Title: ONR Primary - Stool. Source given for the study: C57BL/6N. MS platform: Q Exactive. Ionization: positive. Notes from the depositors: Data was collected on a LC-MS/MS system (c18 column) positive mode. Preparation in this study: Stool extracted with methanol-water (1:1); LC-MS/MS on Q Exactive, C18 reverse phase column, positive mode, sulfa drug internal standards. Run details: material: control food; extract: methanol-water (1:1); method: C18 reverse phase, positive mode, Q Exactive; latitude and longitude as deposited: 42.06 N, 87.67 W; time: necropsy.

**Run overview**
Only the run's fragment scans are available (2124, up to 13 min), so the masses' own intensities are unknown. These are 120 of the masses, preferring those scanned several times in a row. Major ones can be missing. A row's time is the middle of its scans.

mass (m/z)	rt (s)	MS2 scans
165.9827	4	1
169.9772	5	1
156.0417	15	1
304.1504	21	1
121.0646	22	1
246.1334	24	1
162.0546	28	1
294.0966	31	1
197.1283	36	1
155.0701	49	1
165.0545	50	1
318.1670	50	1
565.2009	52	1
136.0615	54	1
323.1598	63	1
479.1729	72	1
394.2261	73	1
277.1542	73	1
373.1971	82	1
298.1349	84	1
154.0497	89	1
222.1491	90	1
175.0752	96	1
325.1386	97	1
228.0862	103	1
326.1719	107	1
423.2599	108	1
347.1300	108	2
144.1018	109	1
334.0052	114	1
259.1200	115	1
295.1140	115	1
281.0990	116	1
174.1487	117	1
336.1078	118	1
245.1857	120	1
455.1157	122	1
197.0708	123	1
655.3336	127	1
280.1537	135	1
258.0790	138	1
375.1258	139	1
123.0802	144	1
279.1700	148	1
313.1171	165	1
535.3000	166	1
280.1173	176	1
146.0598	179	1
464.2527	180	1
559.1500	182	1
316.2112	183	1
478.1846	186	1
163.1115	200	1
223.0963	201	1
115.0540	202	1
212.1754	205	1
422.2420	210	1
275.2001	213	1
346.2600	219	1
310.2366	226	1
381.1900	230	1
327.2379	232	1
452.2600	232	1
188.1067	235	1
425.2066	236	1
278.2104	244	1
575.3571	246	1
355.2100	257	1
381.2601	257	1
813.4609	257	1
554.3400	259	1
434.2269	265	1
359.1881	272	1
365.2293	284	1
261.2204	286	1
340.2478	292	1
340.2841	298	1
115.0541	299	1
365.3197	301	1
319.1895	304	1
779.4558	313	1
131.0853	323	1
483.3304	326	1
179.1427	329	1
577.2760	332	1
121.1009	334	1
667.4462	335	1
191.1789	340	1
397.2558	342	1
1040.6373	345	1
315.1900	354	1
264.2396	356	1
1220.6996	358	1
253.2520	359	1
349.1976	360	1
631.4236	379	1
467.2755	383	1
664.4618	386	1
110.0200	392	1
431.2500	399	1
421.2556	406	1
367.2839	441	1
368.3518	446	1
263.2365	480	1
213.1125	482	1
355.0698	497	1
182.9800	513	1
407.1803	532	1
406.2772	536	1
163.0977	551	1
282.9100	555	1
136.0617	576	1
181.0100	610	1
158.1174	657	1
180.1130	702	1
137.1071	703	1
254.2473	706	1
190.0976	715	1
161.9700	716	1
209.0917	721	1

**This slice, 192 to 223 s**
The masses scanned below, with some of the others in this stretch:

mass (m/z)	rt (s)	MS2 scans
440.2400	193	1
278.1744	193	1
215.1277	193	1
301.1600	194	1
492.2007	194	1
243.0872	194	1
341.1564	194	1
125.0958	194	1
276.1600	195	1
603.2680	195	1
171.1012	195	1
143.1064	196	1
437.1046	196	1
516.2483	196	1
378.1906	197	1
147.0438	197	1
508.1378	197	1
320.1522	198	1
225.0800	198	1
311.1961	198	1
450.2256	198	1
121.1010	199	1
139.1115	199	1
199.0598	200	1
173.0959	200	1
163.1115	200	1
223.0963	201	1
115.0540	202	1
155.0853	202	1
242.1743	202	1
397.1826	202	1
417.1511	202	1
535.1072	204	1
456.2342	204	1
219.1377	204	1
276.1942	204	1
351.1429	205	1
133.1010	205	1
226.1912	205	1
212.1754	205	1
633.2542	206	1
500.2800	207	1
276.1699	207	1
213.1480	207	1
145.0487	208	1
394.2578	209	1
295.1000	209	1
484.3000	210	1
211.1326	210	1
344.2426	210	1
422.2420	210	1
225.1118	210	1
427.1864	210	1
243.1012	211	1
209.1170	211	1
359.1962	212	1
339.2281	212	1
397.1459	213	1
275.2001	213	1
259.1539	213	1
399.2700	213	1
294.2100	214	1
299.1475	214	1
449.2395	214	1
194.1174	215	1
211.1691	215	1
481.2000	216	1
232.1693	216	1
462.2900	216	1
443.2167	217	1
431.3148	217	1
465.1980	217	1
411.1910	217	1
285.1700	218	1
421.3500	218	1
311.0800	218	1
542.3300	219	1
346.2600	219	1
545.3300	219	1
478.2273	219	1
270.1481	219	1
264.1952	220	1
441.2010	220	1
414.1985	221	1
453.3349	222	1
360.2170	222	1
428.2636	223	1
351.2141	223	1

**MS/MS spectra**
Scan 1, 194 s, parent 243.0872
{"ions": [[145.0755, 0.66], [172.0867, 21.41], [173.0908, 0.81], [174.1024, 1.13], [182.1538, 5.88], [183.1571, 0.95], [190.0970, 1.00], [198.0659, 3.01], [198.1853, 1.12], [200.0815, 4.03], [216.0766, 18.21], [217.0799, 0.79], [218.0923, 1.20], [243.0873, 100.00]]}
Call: lumichrome, C12H10N4O2, [M+H]+, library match (level 2). SMILES Cc1cc2nc3nc(O)nc(O)c3nc2cc1C.
Fragment ions:
  145.0755 C9H9N2+ (C3H2N2O2 lost)
  172.0867 C10H10N3+ (C2HNO2 lost)
  198.0659 C11H8N3O+ (CH3NO lost)
  200.0815 C11H10N3O+ (HNCO lost)
  216.0766 C11H10N3O2+ (HCN lost)
  243.0873 C12H11N4O2+ precursor

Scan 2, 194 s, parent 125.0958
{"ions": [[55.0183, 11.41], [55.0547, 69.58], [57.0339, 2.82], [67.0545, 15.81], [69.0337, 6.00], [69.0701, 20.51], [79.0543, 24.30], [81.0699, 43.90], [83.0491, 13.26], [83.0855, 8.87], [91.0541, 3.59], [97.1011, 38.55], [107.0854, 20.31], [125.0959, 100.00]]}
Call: Composition C8H13O+; not identified further.
Fragment ions:
  55.0183 C3H3O+ (C5H10 lost)
  55.0547 C4H7+ (C4H6O lost)
  57.0339 C3H5O+ (C5H8 lost)
  67.0545 C5H7+ (C3H6O lost)
  69.0337 C4H5O+ (C4H8 lost)
  69.0701 C5H9+ (C3H4O lost)
  79.0543 C6H7+ (C2H6O lost)
  81.0699 C6H9+ (C2H4O lost)
  83.0491 C5H7O+ (C3H6 lost)
  83.0855 C6H11+ (C2H2O lost)
  91.0541 C7H7+
  97.1011 C7H13+ (CO lost)
  107.0854 C8H11+ (H2O lost)
  125.0959 C8H13O+ precursor

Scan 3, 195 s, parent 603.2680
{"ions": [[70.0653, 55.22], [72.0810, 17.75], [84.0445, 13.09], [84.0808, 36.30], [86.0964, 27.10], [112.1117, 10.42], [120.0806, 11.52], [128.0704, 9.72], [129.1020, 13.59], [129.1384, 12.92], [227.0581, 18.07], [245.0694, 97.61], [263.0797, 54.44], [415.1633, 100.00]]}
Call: Small ions: 129.1384 C7H17N2+, 129.1020 C6H13N2O+, 128.0704 C6H10NO2+, 120.0806 C8H10N+, 112.1117 C7H14N+, 86.0964 C5H12N+, 84.0808 C5H10N+, 84.0445 C4H6NO+, 72.0810 C4H10N+, 70.0653 C4H8N+. Often a marker: 84.0808 (lysine or pipecolate immonium), 70.0653 (proline immonium); isomers are possible.

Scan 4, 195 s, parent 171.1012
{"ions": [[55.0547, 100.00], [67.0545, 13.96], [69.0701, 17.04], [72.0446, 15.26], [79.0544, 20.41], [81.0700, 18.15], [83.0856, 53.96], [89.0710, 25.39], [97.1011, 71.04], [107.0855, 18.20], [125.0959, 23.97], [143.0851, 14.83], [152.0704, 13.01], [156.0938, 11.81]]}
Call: Composition C9H15O3+; not identified further.
Fragment ions:
  55.0547 C4H7+
  67.0545 C5H7+
  69.0701 C5H9+
  79.0544 C6H7+ (C3H8O3 lost)
  81.0700 C6H9+ (C3H6O3 lost)
  83.0856 C6H11+ (C3H4O3 lost)
  97.1011 C7H13+ (C2H2O3 lost)
  107.0855 C8H11+ (CH2O2 + H2O lost)
  125.0959 C8H13O+ (CH2O2 lost)

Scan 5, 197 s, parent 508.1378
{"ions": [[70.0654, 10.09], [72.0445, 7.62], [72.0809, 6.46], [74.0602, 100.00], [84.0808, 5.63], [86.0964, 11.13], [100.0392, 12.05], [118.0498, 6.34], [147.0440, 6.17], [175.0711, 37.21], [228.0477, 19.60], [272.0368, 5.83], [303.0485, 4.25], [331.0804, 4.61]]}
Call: Tentative formulas, best first: C22H26N3O9S+, score 0.30. Small ions: 118.0498 C4H8NO3+, 100.0392 C4H6NO2+, 86.0964 C5H12N+, 84.0808 C5H10N+, 74.0602 C3H8NO+, 72.0809 C4H10N+, 72.0445 C3H6NO+, 70.0654 C4H8N+.

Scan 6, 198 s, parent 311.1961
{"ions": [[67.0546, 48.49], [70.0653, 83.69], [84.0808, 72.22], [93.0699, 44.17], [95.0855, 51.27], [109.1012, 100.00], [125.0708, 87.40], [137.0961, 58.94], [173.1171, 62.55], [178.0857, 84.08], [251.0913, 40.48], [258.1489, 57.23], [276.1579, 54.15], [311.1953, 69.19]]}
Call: Ion formula probably C16H27N2O4+. Another ion of the same compound would help confirm this.
Fragment ions:
  67.0546 C5H7+
  70.0653 C4H8N+
  84.0808 C5H10N+
  93.0699 C7H9+
  95.0855 C7H11+
  109.1012 C8H13+
  125.0708 C6H9N2O+
  137.0961 C9H13O+
  173.1171 C9H17O3+
  178.0857 C10H12NO2+
  258.1489 C16H20NO2+ (2 H2O + NH3 lost)
  311.1953 C16H27N2O4+ precursor

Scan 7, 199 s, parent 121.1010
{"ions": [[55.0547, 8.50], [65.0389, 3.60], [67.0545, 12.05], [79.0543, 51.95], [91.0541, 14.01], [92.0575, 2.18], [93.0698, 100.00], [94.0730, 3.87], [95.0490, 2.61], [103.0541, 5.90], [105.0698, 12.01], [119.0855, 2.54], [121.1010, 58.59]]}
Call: Composition C9H13+; not identified further.
Fragment ions:
  55.0547 C4H7+ (C5H6 lost)
  67.0545 C5H7+ (C4H6 lost)
  79.0543 C6H7+ (C3H6 lost)
  91.0541 C7H7+ (C2H6 lost)
  93.0698 C7H9+ (C2H4 lost)
  105.0698 C8H9+ (CH4 lost)
  121.1010 C9H13+ precursor

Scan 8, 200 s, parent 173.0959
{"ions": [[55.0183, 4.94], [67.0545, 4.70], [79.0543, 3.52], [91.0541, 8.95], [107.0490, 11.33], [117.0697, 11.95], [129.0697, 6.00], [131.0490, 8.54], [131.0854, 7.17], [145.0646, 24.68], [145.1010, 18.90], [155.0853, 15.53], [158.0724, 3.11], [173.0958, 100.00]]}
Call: Composition C12H13O+; not identified further.
Fragment ions:
  55.0183 C3H3O+
  67.0545 C5H7+
  79.0543 C6H7+ (C6H6O lost)
  91.0541 C7H7+ (C5H6O lost)
  107.0490 C7H7O+ (C5H6 lost)
  117.0697 C9H9+ (C3H4O lost)
  129.0697 C10H9+ (C2H4O lost)
  131.0490 C9H7O+ (C3H6 lost)
  131.0854 C10H11+ (C2H2O lost)
  145.0646 C10H9O+ (C2H4 lost)
  145.1010 C11H13+ (CO lost)
  155.0853 C12H11+ (H2O lost)
  158.0724 C11H10O+•
  173.0958 C12H13O+ precursor

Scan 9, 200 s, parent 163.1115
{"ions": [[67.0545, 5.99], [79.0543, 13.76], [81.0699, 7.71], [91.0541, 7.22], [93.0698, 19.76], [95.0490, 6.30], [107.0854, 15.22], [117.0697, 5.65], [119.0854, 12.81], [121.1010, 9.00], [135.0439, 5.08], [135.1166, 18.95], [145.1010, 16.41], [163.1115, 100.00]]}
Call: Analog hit: Dihydrojasmonic Acid | CCCCCC1C(=O)CCC1CC(=O)O | [M+H-2H2O]+ | delta -14.0157 | -CH2. Ion formula C11H15O+. Treat the relationship as a lead only.
Fragment ions:
  67.0545 C5H7+ (C6H8O lost)
  79.0543 C6H7+ (C5H8O lost)
  81.0699 C6H9+ (C5H6O lost)
  91.0541 C7H7+ (C4H8O lost)
  93.0698 C7H9+ (C4H6O lost)
  95.0490 C6H7O+ (C5H8 lost)
  107.0854 C8H11+ (C3H4O lost)
  117.0697 C9H9+ (C2H6O lost)
  119.0854 C9H11+ (C2H4O lost)
  121.1010 C9H13+ (C2H2O lost)
  135.1166 C10H15+ (CO lost)
  145.1010 C11H13+ (H2O lost)
  163.1115 C11H15O+ precursor

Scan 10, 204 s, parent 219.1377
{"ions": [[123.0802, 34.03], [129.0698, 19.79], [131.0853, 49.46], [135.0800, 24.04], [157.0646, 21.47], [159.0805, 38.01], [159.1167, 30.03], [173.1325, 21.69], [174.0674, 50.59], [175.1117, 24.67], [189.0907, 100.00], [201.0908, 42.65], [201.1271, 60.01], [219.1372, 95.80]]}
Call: Precursor ion composition C14H19O2+; no structure assigned.
Fragment ions:
  123.0802 C8H11O+ (C6H8O lost)
  129.0698 C10H9+ (C4H10O2 lost)
  131.0853 C10H11+ (C4H8O2 lost)
  135.0800 C9H11O+ (C5H8O lost)
  157.0646 C11H9O+
  159.0805 C11H11O+ (C3H8O lost)
  159.1167 C12H15+ (C2H4O2 lost)
  173.1325 C13H17+ (CH2O2 lost)
  175.1117 C12H15O+ (C2H4O lost)
  189.0907 C12H13O2+ (C2H6 lost)
  201.1271 C14H17O+ (H2O lost)
  219.1372 C14H19O2+ precursor

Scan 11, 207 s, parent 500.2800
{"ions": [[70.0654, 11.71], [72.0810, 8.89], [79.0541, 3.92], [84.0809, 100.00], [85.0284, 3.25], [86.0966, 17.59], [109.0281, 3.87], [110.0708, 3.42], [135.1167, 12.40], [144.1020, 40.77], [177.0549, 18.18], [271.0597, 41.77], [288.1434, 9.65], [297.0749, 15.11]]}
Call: Small ions: 144.1020 C7H14NO2+, 135.1167 C10H15+, 86.0966 C5H12N+, 84.0809 C5H10N+, 72.0810 C4H10N+, 70.0654 C4H8N+. Often a marker: 86.0966 (leucine or isoleucine immonium), 84.0809 (lysine or pipecolate immonium); isomers are possible.

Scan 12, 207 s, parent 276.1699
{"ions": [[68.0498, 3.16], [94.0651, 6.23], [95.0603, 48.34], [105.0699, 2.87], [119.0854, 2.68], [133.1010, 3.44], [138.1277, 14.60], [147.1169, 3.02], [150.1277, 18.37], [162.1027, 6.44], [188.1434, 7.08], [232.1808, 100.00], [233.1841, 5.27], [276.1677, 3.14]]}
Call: Composition C15H22N3O2+; not identified further.
Structure candidates for C15H21N3O2 [M+H]+, most likely first:
  CCCCCc1cccn1C(Cc1cnc[nH]1)C(=O)O (in silico), p=12%
  not listed, p=88%
Fragment ions:
  94.0651 C6H8N+
  95.0603 C5H7N2+
  138.1277 C9H16N+
  150.1277 C10H16N+
  162.1027 C9H12N3+
  188.1434 C13H18N+ (C2H4N2O2 lost)
  232.1808 C14H22N3+ (CO2 lost)
  276.1677 C15H22N3O2+ precursor

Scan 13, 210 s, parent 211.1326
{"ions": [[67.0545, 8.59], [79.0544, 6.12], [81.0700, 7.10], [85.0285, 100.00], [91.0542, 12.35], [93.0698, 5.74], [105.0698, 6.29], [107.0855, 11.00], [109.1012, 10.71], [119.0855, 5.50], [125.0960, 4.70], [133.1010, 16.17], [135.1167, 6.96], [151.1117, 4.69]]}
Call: Composition C12H19O3+; not identified further.
Fragment ions:
  67.0545 C5H7+
  79.0544 C6H7+
  81.0700 C6H9+
  85.0285 C4H5O2+
  91.0542 C7H7+
  93.0698 C7H9+
  105.0698 C8H9+
  107.0855 C8H11+
  109.1012 C8H13+
  119.0855 C9H11+ (C3H8O3 lost)
  125.0960 C8H13O+ (C4H6O2 lost)
  133.1010 C10H13+ (C2H6O3 lost)
  135.1167 C10H15+ (C2H4O3 lost)
  151.1117 C10H15O+ (C2H4O2 lost)

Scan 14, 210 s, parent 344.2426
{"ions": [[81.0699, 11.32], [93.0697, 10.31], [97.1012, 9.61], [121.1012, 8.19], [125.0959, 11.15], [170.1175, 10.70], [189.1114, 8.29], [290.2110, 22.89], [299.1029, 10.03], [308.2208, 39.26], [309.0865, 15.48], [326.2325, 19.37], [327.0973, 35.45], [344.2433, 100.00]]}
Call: Composition C18H34NO5+; not identified further.
Fragment ions:
  81.0699 C6H9+
  93.0697 C7H9+
  97.1012 C7H13+
  121.1012 C9H13+
  125.0959 C8H13O+
  170.1175 C9H16NO2+
  189.1114 C9H17O4+
  290.2110 C18H28NO2+ (3 H2O lost)
  308.2208 C18H30NO3+ (2 H2O lost)
  326.2325 C18H32NO4+ (H2O lost)
  344.2433 C18H34NO5+ precursor

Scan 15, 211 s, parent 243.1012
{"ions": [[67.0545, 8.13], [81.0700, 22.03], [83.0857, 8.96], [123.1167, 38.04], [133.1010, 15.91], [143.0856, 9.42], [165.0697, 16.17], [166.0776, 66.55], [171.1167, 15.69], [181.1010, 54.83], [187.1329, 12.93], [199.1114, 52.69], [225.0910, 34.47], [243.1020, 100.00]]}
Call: Composition C15H15O3+; not identified further.
Fragment ions:
  67.0545 C5H7+
  81.0700 C6H9+
  143.0856 C11H11+
  165.0697 C13H9+ (C2H6O3 lost)
  166.0776 C13H10+•
  171.1167 C13H15+ (C2O3 lost)
  181.1010 C14H13+ (CH2O3 lost)
  199.1114 C14H15O+ (CO2 lost)
  225.0910 C15H13O2+ (H2O lost)
  243.1020 C15H15O3+ precursor

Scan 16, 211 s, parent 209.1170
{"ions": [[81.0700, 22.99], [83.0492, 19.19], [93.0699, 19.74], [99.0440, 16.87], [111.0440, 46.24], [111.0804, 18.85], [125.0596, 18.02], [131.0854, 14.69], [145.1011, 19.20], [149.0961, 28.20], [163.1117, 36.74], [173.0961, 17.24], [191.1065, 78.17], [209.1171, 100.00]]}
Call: Composition C12H17O3+; not identified further.
Fragment ions:
  81.0700 C6H9+
  83.0492 C5H7O+
  93.0699 C7H9+
  99.0440 C5H7O2+
  111.0440 C6H7O2+ (C6H10O lost)
  111.0804 C7H11O+ (C5H6O2 lost)
  125.0596 C7H9O2+ (C5H8O lost)
  131.0854 C10H11+ (C2H6O3 lost)
  145.1011 C11H13+ (CH2O2 + H2O lost)
  149.0961 C10H13O+ (C2H4O2 lost)
  163.1117 C11H15O+ (CH2O2 lost)
  173.0961 C12H13O+ (2 H2O lost)
  191.1065 C12H15O2+ (H2O lost)
  209.1171 C12H17O3+ precursor

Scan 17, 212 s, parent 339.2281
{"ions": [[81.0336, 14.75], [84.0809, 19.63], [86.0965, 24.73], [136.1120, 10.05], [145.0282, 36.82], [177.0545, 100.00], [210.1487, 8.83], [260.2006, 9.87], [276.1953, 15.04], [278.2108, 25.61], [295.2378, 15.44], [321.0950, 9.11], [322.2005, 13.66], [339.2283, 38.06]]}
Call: Ion formula probably C18H31N2O4+.
Fragment ions:
  81.0336 C5H5O+
  84.0809 C5H10N+
  86.0965 C5H12N+
  136.1120 C9H14N+
  145.0282 C9H5O2+
  177.0545 C10H9O3+
  210.1487 C12H20NO2+
  260.2006 C17H26NO+ (CH5NO3 lost)
  276.1953 C17H26NO2+ (CH5NO2 lost)
  278.2108 C17H28NO2+ (CH3NO2 lost)
  295.2378 C17H31N2O2+ (CO2 lost)
  322.2005 C18H28NO4+ (NH3 lost)
  339.2283 C18H31N2O4+ precursor

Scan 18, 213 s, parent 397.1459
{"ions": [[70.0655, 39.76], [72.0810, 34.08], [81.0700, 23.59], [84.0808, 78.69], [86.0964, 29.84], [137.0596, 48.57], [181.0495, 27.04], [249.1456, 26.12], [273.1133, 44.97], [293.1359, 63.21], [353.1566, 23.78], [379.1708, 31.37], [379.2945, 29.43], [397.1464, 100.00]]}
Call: Mass differences fit CO2 to 353.1566. Small ions: 86.0964 C5H12N+, 84.0808 C5H10N+, 81.0700 C6H9+, 72.0810 C4H10N+, 70.0655 C4H8N+. Often a marker: 84.0808 (lysine or pipecolate immonium), 70.0655 (proline immonium); isomers are possible.

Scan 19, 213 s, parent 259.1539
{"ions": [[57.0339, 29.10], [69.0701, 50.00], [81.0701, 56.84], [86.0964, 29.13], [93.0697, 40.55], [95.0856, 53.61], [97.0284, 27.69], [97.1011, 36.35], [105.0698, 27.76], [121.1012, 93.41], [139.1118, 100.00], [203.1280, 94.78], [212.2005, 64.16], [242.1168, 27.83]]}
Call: Mass differences fit C6H10O5 to 97.1011. Small ions: 139.1118 C9H15O+, 121.1012 C9H13+, 97.1011 C7H13+, 97.0284 C5H5O2+, 95.0856 C7H11+, 93.0697 C7H9+, 86.0964 C5H12N+, 81.0701 C6H9+, 69.0701 C5H9+, 57.0339 C3H5O+. Often a marker: 86.0964 (leucine or isoleucine immonium); isomers are possible.

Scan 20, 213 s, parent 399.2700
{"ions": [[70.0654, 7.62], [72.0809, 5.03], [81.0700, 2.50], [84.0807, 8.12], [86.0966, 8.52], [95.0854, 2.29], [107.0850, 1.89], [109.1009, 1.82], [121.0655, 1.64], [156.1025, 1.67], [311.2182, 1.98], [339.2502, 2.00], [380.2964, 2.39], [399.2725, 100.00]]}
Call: Mass differences fit C2H4O2 to 339.2502. Small ions: 109.1009 C8H13+, 107.0850 C8H11+, 95.0854 C7H11+, 86.0966 C5H12N+, 84.0807 C5H10N+, 81.0700 C6H9+, 72.0809 C4H10N+, 70.0654 C4H8N+. Often a marker: 86.0966 (leucine or isoleucine immonium), 84.0807 (lysine or pipecolate immonium), 70.0654 (proline immonium); isomers are possible.

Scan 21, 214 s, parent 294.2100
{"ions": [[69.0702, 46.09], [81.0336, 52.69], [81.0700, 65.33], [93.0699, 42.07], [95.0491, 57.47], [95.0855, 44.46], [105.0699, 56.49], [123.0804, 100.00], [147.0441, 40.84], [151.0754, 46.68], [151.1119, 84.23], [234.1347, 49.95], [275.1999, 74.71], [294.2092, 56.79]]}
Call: Small ions: 93.0699 C7H9+, 81.0700 C6H9+, 81.0336 C5H5O+, 69.0702 C5H9+.

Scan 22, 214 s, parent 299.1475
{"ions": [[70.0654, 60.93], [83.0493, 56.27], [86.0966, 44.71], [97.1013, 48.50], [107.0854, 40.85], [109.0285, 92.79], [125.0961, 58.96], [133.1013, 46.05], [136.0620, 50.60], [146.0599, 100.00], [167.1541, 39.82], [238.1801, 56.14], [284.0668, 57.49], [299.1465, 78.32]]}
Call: Small ions: 167.1541 C10H19N2+, 136.0620 C5H6N5+, 133.1013 C10H13+, 125.0961 C8H13O+, 109.0285 C6H5O2+, 107.0854 C8H11+, 97.1013 C7H13+, 86.0966 C5H12N+, 83.0493 C5H7O+, 70.0654 C4H8N+. Often a marker: 136.0620 (protonated adenine), 86.0966 (leucine or isoleucine immonium), 70.0654 (proline immonium); isomers are possible.

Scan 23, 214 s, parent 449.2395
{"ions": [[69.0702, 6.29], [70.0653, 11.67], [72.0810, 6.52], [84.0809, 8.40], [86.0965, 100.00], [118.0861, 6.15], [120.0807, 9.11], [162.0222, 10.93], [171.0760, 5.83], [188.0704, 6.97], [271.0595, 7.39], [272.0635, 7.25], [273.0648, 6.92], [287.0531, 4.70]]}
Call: Likely formula C22H32N4O6 ([M+H]+, ion C22H33N4O6+). Another ion of the same compound would help confirm this.
Fragment ions:
  69.0702 C5H9+
  70.0653 C4H8N+
  72.0810 C4H10N+
  84.0809 C5H10N+
  86.0965 C5H12N+
  118.0861 C5H12NO2+
  120.0807 C8H10N+
  171.0760 C7H11N2O3+
  188.0704 C11H10NO2+

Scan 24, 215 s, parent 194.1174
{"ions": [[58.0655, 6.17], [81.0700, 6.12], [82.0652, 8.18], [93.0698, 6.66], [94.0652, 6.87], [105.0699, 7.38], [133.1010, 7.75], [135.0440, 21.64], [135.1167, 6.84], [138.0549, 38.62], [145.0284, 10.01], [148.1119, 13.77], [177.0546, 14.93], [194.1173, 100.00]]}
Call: Likely formula C11H15NO2 ([M+H]+, ion C11H16NO2+).
Structure candidates for C11H15NO2 [M+H]+, most likely first:
  Isobutamben, CC(C)COC(=O)c1ccc(N)cc1, p=16%
  not listed, p=84%
Fragment ions:
  58.0655 C3H8N+
  81.0700 C6H9+
  82.0652 C5H8N+
  93.0698 C7H9+
  94.0652 C6H8N+
  105.0699 C8H9+ (C3H7NO2 lost)
  133.1010 C10H13+ (CH3NO2 lost)
  135.0440 C8H7O2+ (C3H9N lost)
  135.1167 C10H15+ (CHNO2 lost)
  138.0549 C7H8NO2+ (C4H8 lost)
  148.1119 C10H14N+ (CH2O2 lost)
  194.1173 C11H16NO2+ precursor

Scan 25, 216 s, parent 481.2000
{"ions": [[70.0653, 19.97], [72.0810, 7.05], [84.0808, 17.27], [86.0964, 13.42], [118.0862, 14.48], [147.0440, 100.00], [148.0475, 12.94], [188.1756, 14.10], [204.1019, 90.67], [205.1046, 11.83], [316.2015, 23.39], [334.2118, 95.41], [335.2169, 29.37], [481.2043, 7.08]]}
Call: Small ions: 118.0862 C5H12NO2+, 86.0964 C5H12N+, 84.0808 C5H10N+, 72.0810 C4H10N+, 70.0653 C4H8N+. Often a marker: 84.0808 (lysine or pipecolate immonium), 70.0653 (proline immonium); isomers are possible.

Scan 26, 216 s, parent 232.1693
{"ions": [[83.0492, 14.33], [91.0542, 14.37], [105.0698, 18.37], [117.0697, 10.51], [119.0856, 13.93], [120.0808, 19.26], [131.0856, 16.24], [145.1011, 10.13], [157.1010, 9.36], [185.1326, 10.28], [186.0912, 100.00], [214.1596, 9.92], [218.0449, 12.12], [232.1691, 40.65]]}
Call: Ion formula probably C15H22NO+.
Fragment ions:
  83.0492 C5H7O+
  91.0542 C7H7+
  105.0698 C8H9+
  117.0697 C9H9+
  119.0856 C9H11+
  120.0808 C8H10N+
  131.0856 C10H11+
  145.1011 C11H13+ (C4H9NO lost)
  157.1010 C12H13+ (C3H9NO lost)
  185.1326 C14H17+ (CH5NO lost)
  214.1596 C15H20N+ (H2O lost)
  232.1691 C15H22NO+ precursor

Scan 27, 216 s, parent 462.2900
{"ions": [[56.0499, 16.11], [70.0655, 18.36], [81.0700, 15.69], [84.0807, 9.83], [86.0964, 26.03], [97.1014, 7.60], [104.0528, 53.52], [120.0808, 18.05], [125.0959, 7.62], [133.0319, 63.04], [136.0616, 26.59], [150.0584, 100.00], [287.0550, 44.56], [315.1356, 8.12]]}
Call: Small ions: 136.0616 C5H6N5+, 125.0959 C8H13O+, 120.0808 C8H10N+, 97.1014 C7H13+, 86.0964 C5H12N+, 84.0807 C5H10N+, 81.0700 C6H9+, 70.0655 C4H8N+, 56.0499 C3H6N+. Often a marker: 136.0616 (protonated adenine), 120.0808 (phenylalanine immonium), 86.0964 (leucine or isoleucine immonium); isomers are possible.

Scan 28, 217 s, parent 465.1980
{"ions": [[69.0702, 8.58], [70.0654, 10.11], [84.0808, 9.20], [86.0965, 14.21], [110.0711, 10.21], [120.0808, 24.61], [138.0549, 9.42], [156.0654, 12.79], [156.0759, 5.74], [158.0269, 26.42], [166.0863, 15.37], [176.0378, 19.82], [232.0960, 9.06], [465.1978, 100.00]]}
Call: Likely formula C24H30N2O6 ([M+Na]+, ion C24H30N2NaO6+). Another ion of the same compound would help confirm this.
Fragment ions:
  69.0702 C5H9+
  70.0654 C4H8N+
  84.0808 C5H10N+
  86.0965 C5H12N+
  120.0808 C8H10N+
  138.0549 C7H8NO2+
  156.0654 C7H10NO3+
  166.0863 C9H12NO2+
  232.0960 C13H14NO3+
  465.1978 C24H30N2NaO6+ precursor

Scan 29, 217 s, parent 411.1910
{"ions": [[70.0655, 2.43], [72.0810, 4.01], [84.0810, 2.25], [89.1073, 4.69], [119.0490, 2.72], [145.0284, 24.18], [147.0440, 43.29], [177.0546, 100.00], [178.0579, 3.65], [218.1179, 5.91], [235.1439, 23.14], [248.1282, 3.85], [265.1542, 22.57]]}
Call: Likely COc1cc(C=CC(=O)NCCCCNC(=O)C=Cc2ccc(O)cc2)ccc1O (C23H26N2O5, [M+H]+).
Structure candidates for C23H26N2O5 [M+H]+, most likely first:
  COc1cc(C=CC(=O)NCCCCNC(=O)C=Cc2ccc(O)cc2)ccc1O, p=73%
  Coumaroyl feruloylputrescine, COc1cc(C=CC(=O)N(CCCCN)C(=O)C=Cc2ccc(O)cc2)ccc1O, p=4%
  not listed, p=23%
Fragment ions:
  72.0810 C4H10N+
  89.1073 C4H13N2+
  145.0284 C9H5O2+
  147.0440 C9H7O2+ coumaroyl acylium
  177.0546 C10H9O3+ feruloyl acylium
  218.1179 C13H16NO2+ (*CCCCNC(=O)C=Cc1ccc(O)cc1)
  235.1439 C13H19N2O2+ (*NCCCCNC(=O)C=Cc1ccc(O)cc1)
  265.1542 C14H21N2O3+

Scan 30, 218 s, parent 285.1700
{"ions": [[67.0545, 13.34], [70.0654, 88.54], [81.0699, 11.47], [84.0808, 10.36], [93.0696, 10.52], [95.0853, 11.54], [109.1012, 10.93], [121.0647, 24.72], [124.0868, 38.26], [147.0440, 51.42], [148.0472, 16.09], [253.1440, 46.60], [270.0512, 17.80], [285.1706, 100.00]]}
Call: Mass differences fit CH4O to 253.1440. Small ions: 124.0868 C6H10N3+, 121.0647 C8H9O+, 109.1012 C8H13+, 95.0853 C7H11+, 93.0696 C7H9+, 84.0808 C5H10N+, 81.0699 C6H9+, 70.0654 C4H8N+, 67.0545 C5H7+. Often a marker: 70.0654 (proline immonium); isomers are possible.

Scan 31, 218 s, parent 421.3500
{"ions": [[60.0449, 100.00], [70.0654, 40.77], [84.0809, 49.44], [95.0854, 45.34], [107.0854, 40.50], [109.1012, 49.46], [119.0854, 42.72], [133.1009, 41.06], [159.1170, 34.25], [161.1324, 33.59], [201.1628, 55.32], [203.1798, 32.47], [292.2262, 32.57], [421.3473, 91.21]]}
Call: Small ions: 161.1324 C12H17+, 159.1170 C12H15+, 133.1009 C10H13+, 119.0854 C9H11+, 109.1012 C8H13+, 107.0854 C8H11+, 95.0854 C7H11+, 84.0809 C5H10N+, 70.0654 C4H8N+, 60.0449 C2H6NO+. Often a marker: 84.0809 (lysine or pipecolate immonium), 70.0654 (proline immonium); isomers are possible.

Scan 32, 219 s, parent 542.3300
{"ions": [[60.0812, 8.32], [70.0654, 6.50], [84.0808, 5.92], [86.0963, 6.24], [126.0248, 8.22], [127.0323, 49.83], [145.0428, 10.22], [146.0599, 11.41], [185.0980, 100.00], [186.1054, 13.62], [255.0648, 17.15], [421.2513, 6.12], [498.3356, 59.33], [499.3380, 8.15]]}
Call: Small ions: 86.0963 C5H12N+, 84.0808 C5H10N+, 70.0654 C4H8N+, 60.0812 C3H10N+.

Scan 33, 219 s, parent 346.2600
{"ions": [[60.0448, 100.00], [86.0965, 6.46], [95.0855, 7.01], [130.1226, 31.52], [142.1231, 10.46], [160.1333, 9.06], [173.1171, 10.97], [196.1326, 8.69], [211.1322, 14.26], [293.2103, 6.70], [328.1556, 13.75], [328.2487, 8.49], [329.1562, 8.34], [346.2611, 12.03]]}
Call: Small ions: 173.1171 C9H17O3+, 160.1333 C8H18NO2+, 142.1231 C8H16NO+, 130.1226 C7H16NO+, 95.0855 C7H11+, 86.0965 C5H12N+, 60.0448 C2H6NO+.

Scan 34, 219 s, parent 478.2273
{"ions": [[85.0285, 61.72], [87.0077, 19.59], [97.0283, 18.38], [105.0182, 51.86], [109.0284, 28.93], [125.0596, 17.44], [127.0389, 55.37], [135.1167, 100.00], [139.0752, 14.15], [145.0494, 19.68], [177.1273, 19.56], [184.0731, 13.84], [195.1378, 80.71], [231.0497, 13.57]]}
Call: Likely formula C21H32O11 ([M+NH4]+, ion C21H36NO11+).
Structure candidates for C21H32O11 [M+NH4]+, most likely first:
  CCC=CCC1C(CC(=O)O)CCC1OC1OC(COC(=O)CC(=O)O)C(O)C(O)C1O (in silico), p=12%
  not listed, p=88%
Fragment ions:
  85.0285 C4H5O2+
  87.0077 C3H3O3+
  97.0283 C5H5O2+
  105.0182 C3H5O4+
  109.0284 C6H5O2+
  125.0596 C7H9O2+
  127.0389 C6H7O3+
  135.1167 C10H15+
  139.0752 C8H11O2+
  145.0494 C6H9O4+
  177.1273 C12H17O+
  195.1378 C12H19O2+
  231.0497 C9H11O7+

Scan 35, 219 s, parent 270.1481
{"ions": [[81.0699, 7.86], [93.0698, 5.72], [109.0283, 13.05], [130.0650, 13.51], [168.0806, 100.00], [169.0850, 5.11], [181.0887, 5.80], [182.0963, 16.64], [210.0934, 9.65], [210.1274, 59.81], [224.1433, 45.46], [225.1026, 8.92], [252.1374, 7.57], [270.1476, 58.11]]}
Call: Composition C17H20NO2+; not identified further.
Fragment ions:
  81.0699 C6H9+
  93.0698 C7H9+
  109.0283 C6H5O2+
  130.0650 C9H8N+
  168.0806 C12H10N+
  182.0963 C13H12N+ (C4H8O2 lost)
  210.1274 C15H16N+ (C2H4O2 lost)
  224.1433 C16H18N+ (CH2O2 lost)
  252.1374 C17H18NO+ (H2O lost)
  270.1476 C17H20NO2+ precursor

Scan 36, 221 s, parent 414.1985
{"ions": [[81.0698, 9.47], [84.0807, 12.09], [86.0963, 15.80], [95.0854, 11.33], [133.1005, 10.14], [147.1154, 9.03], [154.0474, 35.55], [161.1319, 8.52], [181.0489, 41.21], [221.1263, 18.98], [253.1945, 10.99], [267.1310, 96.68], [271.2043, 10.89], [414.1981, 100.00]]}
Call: Likely formula C20H29N3O5 ([M+Na]+, ion C20H29N3NaO5+).
Fragment ions:
  81.0698 C6H9+
  84.0807 C5H10N+
  86.0963 C5H12N+
  95.0854 C7H11+
  133.1005 C10H13+
  154.0474 C5H9NNaO3+
  161.1319 C12H17+
  181.0489 C9H9O4+
  221.1263 C10H18N2NaO2+
  253.1945 C19H25+
  267.1310 C11H20N2NaO4+
  414.1981 C20H29N3NaO5+ precursor

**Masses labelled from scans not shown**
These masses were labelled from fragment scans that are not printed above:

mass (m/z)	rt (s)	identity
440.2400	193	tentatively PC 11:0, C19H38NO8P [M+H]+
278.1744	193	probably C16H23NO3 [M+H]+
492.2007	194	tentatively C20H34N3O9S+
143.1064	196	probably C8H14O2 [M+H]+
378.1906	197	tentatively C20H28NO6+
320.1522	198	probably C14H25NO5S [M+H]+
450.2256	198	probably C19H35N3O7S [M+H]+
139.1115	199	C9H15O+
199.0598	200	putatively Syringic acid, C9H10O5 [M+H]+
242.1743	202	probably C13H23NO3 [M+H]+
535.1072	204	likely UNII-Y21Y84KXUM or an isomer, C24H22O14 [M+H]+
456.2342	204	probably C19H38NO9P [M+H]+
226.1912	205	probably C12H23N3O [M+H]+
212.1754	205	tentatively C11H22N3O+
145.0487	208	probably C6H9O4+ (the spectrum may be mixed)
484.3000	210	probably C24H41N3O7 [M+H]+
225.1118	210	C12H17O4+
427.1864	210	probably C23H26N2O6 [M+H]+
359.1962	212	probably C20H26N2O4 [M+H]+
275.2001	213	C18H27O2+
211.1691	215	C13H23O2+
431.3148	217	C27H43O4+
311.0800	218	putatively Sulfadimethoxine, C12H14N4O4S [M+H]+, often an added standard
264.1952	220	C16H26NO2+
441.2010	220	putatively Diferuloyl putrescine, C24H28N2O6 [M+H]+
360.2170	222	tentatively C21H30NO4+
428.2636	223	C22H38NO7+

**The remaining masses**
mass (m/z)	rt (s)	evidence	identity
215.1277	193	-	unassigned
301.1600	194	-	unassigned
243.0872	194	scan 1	putatively lumichrome, C12H10N4O2 [M+H]+
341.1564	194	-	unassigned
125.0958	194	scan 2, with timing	probably [M+H-H2O]+ of the molecule that gives 143.1064 (C8H14O2)
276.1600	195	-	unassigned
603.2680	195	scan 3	unassigned
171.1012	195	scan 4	C9H15O3+
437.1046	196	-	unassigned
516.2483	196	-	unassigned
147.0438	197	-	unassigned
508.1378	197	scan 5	unassigned
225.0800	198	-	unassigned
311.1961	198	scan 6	tentatively C16H27N2O4+
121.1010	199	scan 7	C9H13+
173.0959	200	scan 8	C12H13O+
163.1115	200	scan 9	C11H15O+
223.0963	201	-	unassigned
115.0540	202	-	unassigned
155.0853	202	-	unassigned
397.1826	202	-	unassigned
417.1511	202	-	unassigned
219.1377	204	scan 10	C14H19O2+
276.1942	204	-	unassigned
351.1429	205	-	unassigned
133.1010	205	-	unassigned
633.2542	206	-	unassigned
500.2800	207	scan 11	unassigned
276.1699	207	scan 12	C15H22N3O2+
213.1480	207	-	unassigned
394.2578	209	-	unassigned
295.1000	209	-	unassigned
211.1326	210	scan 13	C12H19O3+
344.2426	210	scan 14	C18H34NO5+
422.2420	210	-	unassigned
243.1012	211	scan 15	C15H15O3+
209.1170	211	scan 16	C12H17O3+
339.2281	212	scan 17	tentatively C18H31N2O4+
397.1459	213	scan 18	unassigned
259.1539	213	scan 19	unassigned
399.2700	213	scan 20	unassigned
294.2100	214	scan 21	unassigned
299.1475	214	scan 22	unassigned
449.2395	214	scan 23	probably C22H32N4O6 [M+H]+
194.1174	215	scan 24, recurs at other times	probably C11H15NO2 [M+H]+ (perhaps background, or a peak's tail)
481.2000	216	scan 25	unassigned
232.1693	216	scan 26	tentatively C15H22NO+
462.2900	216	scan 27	unassigned
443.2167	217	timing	probably [M+H]+ of the molecule that gives 465.1980 (C24H30N2O6)
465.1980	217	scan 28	probably C24H30N2O6 [M+Na]+
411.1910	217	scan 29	likely COc1cc(C=CC(=O)NCCCCNC(=O)C=Cc2ccc(O)cc2)ccc1O, C23H26N2O5 [M+H]+
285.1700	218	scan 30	unassigned
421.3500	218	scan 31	unassigned
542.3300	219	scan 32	unassigned
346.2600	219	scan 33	unassigned
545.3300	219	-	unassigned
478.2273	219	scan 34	probably C21H32O11 [M+NH4]+
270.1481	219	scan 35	C17H20NO2+
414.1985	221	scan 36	probably C20H29N3O5 [M+Na]+
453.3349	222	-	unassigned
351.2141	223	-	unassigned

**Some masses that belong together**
- At 196 s, 2 masses probably come from one molecule, C8H14O2: 143.1064 [M+H]+ and 125.0958 [M+H-H2O]+.
- At 217 s, 2 masses probably come from one molecule, C24H30N2O6: 465.1980 [M+Na]+ and 443.2167 [M+H]+.